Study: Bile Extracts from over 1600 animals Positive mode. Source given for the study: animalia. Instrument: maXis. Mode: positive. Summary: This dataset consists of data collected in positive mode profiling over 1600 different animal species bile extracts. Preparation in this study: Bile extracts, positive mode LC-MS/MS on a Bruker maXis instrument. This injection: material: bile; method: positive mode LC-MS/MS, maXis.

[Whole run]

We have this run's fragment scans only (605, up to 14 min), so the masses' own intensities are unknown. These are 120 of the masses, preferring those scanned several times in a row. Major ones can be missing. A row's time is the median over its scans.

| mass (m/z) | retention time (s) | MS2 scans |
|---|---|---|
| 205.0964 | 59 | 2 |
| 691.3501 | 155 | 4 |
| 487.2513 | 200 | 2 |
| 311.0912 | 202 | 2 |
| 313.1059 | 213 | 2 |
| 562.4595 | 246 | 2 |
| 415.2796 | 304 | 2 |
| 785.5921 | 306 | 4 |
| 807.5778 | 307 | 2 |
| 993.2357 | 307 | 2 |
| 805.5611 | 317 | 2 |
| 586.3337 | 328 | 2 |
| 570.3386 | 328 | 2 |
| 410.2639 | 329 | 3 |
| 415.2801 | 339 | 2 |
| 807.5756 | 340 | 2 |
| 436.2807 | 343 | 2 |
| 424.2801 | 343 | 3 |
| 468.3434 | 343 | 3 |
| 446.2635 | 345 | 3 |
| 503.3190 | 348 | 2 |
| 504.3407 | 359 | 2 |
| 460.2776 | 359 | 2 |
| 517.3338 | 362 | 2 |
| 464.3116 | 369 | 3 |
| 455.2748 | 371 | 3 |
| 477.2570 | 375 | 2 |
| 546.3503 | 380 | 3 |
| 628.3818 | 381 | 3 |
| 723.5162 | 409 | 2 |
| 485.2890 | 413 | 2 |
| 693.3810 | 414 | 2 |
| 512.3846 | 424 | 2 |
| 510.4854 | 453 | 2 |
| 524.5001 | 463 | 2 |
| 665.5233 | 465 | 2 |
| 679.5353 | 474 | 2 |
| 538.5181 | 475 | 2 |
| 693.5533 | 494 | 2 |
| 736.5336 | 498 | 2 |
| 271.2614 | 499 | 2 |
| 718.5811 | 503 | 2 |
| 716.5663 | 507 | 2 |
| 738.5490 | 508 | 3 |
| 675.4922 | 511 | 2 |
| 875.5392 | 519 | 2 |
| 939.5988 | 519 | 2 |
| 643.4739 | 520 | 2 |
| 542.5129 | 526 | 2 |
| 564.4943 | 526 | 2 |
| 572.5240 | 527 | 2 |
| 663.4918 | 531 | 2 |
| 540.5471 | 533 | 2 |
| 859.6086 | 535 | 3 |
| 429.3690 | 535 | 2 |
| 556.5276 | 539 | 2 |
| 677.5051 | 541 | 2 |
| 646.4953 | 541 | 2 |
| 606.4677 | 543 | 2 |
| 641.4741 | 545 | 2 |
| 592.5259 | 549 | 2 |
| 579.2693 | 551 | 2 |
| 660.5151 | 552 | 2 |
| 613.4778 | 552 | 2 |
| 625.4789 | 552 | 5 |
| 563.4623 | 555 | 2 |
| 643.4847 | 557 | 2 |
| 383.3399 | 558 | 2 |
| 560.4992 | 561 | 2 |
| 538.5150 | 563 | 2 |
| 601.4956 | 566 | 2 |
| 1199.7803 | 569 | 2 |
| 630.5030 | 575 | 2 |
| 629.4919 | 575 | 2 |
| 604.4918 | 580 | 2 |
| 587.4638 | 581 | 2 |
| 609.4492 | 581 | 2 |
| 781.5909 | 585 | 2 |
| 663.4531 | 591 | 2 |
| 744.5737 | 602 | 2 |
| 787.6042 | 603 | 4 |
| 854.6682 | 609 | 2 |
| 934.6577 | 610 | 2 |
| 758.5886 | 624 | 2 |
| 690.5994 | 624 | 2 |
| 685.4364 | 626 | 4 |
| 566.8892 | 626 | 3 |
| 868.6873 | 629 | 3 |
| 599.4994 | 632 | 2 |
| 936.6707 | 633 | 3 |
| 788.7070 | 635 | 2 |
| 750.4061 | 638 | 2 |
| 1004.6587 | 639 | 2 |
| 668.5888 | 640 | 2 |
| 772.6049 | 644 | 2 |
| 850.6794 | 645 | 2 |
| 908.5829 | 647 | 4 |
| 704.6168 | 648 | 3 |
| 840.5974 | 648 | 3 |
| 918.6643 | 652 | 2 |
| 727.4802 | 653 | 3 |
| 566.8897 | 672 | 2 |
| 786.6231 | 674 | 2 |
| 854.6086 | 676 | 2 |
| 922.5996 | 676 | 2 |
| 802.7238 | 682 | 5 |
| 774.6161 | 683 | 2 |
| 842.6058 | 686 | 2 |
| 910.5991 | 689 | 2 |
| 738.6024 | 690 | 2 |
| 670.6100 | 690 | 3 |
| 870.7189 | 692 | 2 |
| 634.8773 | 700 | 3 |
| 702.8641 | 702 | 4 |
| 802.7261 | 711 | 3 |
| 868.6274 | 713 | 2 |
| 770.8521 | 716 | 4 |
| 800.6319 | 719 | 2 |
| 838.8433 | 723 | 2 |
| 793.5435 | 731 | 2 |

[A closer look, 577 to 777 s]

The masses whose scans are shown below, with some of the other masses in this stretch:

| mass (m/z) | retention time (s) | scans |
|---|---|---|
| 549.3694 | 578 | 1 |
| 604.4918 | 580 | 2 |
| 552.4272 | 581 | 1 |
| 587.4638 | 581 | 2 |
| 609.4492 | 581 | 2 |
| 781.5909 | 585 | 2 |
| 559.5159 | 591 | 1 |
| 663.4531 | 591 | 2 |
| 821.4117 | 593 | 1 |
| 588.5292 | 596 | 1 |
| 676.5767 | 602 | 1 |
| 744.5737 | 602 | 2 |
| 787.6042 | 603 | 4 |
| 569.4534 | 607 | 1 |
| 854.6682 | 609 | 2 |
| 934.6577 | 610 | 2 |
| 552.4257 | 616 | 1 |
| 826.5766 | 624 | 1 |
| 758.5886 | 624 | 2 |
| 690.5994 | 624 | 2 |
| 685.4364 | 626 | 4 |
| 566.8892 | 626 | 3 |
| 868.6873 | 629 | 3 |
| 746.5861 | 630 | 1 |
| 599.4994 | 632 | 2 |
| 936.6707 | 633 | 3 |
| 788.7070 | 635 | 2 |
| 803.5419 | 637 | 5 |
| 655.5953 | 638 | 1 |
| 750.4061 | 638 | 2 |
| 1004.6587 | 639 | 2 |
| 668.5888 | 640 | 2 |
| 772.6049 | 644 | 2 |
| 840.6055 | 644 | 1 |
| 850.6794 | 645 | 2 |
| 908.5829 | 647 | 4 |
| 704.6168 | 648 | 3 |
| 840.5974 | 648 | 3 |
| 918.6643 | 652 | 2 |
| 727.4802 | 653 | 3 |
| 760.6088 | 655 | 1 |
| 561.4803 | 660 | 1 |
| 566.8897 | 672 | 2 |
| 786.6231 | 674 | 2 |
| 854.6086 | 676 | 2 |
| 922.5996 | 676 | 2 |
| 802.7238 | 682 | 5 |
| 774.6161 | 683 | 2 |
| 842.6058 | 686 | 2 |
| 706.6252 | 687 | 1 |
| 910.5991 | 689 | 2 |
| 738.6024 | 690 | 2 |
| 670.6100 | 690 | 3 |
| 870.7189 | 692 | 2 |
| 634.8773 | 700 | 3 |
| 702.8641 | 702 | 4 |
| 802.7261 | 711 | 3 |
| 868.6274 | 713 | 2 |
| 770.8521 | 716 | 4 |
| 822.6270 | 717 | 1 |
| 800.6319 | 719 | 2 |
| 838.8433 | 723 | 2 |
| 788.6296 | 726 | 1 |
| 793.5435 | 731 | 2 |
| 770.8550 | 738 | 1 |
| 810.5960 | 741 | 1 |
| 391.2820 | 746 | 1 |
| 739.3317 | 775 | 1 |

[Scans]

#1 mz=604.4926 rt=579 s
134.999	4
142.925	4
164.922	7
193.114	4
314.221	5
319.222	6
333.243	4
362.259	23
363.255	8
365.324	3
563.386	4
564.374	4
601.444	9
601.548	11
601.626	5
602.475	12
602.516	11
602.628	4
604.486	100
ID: Ion formula probably C37H66NO5+. This scan alone may not settle the call.

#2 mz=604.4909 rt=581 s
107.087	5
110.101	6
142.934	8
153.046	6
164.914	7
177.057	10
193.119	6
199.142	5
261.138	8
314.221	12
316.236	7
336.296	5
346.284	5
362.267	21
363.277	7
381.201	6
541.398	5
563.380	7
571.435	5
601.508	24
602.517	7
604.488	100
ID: Ion formula probably C37H66NO5+. This scan alone may not settle the call.

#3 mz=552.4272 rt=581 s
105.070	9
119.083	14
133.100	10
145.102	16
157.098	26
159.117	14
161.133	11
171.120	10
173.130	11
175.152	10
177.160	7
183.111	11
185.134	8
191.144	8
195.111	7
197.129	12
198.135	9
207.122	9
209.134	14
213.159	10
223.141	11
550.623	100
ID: By mass alone: 159.117 C12H15+, 105.070 C8H9+. Formula: undetermined. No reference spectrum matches.

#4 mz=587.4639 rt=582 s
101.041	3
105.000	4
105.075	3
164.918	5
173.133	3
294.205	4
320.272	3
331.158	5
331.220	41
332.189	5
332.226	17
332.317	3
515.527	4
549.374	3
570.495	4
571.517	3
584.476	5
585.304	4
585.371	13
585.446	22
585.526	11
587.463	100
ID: Ion formula probably C35H64NaO5+. This scan alone may not settle the call.

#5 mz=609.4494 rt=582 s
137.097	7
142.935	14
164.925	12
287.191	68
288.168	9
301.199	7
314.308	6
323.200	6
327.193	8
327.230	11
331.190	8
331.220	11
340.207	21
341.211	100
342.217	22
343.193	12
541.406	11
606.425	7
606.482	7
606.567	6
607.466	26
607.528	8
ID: Ion formula probably C39H61O5+.

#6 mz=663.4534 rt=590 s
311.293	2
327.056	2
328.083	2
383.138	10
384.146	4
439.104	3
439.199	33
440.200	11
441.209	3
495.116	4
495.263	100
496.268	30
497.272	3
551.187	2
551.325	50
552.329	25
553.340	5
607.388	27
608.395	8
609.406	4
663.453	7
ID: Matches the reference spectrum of Tris(2,4-di-tert-butylphenyl)phosphate. Formula C42H63O4P, ion [M+H]+, structure CC(C)(C)c1ccc(OP(=O)(Oc2ccc(C(C)(C)C)cc2C(C)(C)C)Oc2ccc(C(C)(C)C)cc2C(C)(C)C)c(C(C)(C)C)c1. Class: Organic acids and derivatives > Organic phosphoric acids and derivatives.
Annotated peaks: 663.453: C42H64O4P+ precursor; 607.388: C38H56O4P+ loss of C4H8; 553.340: C34H50O4P+ loss of C8H14; 551.325: C34H48O4P+ loss of C8H16; 495.263: C30H40O4P+ loss of C12H24; 439.199: C26H32O4P+; 383.138: C22H24O4P+

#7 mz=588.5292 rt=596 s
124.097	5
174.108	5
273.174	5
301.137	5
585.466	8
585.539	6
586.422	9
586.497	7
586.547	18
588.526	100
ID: The ion is C36H71NNaO3+. This ion alone may not settle the call.

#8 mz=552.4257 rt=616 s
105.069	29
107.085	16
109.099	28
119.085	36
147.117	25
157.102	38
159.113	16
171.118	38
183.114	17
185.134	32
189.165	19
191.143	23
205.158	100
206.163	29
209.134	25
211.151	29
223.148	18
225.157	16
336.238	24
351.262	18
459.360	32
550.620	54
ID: By mass alone: 147.117 C11H15+. Formula: undetermined. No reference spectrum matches.

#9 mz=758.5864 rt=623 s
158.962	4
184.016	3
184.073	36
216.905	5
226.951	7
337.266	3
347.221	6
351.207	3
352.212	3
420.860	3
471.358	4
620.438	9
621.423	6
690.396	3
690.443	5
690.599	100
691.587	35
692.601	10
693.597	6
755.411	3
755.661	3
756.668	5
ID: Ranked ion formulas (unconfirmed): C46H80NO7+, score 0.30. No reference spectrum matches.

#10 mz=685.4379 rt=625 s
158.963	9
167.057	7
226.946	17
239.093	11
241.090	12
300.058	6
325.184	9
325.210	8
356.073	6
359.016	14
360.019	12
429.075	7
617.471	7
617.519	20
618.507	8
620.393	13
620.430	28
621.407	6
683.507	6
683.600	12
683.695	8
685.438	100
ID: Reads as siloxane background ion. This scan alone may not settle the call. (p = 0.92)

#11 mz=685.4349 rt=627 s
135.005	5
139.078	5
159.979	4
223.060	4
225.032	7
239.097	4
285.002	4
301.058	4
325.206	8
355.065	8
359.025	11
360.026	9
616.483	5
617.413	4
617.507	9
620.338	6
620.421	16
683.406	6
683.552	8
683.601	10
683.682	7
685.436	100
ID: Reads as siloxane background ion. This scan alone may not settle the call. (p = 0.93)

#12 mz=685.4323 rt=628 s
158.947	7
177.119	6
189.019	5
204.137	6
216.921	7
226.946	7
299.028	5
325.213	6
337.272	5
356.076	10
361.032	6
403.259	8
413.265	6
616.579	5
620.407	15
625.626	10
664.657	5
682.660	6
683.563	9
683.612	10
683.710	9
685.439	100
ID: Reads as siloxane background ion. This scan alone may not settle the call. (p = 0.93)

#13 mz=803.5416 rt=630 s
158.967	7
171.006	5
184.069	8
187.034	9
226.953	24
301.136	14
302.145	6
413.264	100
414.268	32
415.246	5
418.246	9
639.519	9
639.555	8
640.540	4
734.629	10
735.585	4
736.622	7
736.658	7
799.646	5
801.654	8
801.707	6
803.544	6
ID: Ion formula probably C48H76NaO8+. (p = 0.90).
Annotated peaks: 803.544: C48H76NaO8+ precursor; 187.034: C9H8NaO3+

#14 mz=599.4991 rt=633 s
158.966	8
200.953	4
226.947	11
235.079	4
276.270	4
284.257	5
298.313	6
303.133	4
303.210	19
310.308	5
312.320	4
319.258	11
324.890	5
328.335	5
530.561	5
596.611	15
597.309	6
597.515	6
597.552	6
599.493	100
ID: Ion formula probably C37H68NaO4+. This scan alone may not settle the call.

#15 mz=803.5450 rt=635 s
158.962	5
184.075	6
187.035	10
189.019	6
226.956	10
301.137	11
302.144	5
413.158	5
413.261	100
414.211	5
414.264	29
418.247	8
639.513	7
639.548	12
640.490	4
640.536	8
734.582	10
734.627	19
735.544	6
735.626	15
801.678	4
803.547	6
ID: Ion formula probably C48H76NaO8+. This scan alone may not settle the call. (p = 0.82).
Annotated peaks: 803.547: C48H76NaO8+ precursor; 413.261: C24H38NaO4+; 187.035: C9H8NaO3+

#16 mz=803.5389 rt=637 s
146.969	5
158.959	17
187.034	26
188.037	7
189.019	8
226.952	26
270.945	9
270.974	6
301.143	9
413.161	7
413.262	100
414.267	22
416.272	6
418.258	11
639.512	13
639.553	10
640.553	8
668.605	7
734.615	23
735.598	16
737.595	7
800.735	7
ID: Ion formula probably C48H76NaO8+.

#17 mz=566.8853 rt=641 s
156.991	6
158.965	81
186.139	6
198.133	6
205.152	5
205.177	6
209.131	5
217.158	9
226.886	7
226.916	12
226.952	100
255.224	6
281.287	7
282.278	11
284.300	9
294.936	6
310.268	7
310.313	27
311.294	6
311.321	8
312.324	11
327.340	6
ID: Reads as salt cluster ion. (p = 0.57)

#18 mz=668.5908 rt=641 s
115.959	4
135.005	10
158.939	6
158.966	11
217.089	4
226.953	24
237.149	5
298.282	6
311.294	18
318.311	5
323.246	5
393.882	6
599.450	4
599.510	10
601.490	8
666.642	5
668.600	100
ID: Ion formula probably C42H79NNaO3+. This ion alone may not settle the call.

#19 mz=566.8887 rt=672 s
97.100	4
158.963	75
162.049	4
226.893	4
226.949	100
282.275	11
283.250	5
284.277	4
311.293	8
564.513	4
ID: Reads as salt cluster ion. (p = 0.86)

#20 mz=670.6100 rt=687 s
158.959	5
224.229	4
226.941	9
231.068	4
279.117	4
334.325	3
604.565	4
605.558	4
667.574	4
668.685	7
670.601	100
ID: Reads as inorganic or metal-containing ion. This scan alone may not settle the call. (p = 0.78)

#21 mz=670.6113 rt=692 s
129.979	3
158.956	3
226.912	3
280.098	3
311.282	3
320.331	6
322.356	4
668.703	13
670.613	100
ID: Ion formula probably C42H81NNaO3+. This ion alone may not settle the call.

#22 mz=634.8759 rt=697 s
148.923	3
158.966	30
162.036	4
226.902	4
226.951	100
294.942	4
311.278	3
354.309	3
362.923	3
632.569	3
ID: Reads as salt cluster ion. (p = 0.80)

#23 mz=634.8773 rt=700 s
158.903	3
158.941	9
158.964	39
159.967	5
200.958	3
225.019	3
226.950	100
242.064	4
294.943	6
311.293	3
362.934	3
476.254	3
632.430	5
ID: Reads as salt cluster ion. (p = 0.80)

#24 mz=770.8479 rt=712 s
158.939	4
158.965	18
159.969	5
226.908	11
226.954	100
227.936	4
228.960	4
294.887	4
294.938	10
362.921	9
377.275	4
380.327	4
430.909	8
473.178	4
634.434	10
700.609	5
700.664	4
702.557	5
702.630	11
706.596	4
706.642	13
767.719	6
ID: Reads as salt cluster ion. (p = 0.90)

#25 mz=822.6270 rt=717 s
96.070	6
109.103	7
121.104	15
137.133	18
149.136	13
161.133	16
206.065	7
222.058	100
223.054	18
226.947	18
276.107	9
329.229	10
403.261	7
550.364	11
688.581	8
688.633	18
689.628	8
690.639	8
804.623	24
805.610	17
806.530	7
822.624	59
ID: Precursor loses H2O to 804.623. By mass alone: 161.133 C12H17+, 137.133 C10H17+. Formula: undetermined. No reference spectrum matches.

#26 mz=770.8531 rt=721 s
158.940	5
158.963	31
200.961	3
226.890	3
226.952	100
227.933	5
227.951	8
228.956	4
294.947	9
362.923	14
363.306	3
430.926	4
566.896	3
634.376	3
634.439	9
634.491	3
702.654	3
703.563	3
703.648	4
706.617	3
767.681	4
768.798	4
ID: Reads as salt cluster ion. (p = 0.90)

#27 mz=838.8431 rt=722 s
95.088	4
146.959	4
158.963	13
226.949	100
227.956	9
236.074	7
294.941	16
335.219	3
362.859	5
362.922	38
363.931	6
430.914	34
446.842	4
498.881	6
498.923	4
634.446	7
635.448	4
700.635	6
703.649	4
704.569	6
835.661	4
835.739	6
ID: Reads as salt cluster ion. (p = 0.89)

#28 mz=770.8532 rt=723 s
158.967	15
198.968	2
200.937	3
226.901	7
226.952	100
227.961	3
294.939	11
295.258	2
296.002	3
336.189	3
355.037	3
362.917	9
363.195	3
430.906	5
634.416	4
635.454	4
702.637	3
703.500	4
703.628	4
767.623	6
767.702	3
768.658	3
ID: Reads as salt cluster ion. (p = 0.90)

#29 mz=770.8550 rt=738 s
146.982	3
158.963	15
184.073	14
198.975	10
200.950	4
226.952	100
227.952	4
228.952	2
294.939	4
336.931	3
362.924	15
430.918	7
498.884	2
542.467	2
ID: Reads as salt cluster ion. (p = 0.90)

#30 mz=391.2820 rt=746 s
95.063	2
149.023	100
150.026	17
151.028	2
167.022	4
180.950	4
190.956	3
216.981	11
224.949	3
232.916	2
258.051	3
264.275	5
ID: Tentatively Diisooctyl phthalate, CC(C)CCCCCOC(=O)c1ccccc1C(=O)OCCCCCC(C)C or a related isomer (C24H38O4, [M+H]+). (p = 0.57). Class: Benzene and substituted derivatives.
Annotated peaks: 149.023: C8H5O3+

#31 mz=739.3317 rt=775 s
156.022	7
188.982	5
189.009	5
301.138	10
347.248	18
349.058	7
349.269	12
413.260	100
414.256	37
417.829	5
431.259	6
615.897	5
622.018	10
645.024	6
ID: Formula: undetermined. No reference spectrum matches.

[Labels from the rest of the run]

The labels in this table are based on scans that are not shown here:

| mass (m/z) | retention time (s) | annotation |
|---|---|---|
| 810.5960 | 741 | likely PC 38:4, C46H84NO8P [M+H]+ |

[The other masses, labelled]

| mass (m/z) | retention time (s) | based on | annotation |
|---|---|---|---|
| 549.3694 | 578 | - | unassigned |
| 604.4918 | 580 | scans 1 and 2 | tentatively C37H66NO5+ |
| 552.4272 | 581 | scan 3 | unassigned |
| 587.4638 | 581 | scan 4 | tentatively C35H64NaO5+ |
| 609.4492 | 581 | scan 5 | tentatively C39H61O5+ |
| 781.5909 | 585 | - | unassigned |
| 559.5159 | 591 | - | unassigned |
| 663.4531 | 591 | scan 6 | putatively Tris(2,4-di-tert-butylphenyl)phosphate, C42H63O4P [M+H]+, usually a lab contaminant |
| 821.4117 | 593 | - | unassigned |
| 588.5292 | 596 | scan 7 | probably C36H71NNaO3+ |
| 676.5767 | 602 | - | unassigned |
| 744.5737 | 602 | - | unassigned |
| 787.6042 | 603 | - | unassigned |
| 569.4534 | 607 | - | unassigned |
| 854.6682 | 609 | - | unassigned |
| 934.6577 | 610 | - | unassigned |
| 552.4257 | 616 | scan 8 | unassigned |
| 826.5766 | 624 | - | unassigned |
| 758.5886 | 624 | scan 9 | unassigned |
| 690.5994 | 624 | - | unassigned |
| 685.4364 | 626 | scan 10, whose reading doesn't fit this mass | unassigned |
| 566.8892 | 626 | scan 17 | probably a salt cluster ion |
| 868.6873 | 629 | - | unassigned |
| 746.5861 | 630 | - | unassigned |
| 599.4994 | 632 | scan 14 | tentatively C37H68NaO4+ |
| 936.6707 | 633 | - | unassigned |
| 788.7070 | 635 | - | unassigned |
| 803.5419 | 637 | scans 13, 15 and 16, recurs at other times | tentatively C48H76NaO8+ (perhaps background, or a peak's tail) |
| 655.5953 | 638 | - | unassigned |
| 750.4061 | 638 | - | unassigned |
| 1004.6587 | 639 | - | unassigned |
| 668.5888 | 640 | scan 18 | tentatively C42H79NNaO3+ |
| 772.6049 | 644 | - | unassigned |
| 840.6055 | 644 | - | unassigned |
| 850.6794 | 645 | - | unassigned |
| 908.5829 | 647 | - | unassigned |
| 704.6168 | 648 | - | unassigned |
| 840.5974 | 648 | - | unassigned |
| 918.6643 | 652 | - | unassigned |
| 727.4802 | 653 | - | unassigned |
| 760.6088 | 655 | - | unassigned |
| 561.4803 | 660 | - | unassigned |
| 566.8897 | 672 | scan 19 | probably a salt cluster ion |
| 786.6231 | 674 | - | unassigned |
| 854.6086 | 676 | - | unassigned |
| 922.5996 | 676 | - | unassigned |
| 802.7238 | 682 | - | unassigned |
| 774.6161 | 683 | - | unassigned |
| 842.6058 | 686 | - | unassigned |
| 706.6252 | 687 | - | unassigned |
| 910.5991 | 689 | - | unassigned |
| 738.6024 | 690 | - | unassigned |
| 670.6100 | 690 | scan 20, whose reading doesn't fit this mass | unassigned |
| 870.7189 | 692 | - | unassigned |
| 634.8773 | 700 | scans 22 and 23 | probably a salt cluster ion |
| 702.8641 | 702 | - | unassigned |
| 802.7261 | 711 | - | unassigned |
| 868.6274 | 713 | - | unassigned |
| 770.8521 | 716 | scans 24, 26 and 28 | probably a salt cluster ion |
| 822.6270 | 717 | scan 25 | unassigned |
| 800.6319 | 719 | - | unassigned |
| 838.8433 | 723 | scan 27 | probably a salt cluster ion |
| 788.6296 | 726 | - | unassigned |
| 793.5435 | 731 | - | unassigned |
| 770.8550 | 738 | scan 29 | probably a salt cluster ion |
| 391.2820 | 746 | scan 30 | tentatively Diisooctyl phthalate or an isomer, C24H38O4 [M+H]+, usually a lab contaminant |
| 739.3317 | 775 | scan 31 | unassigned |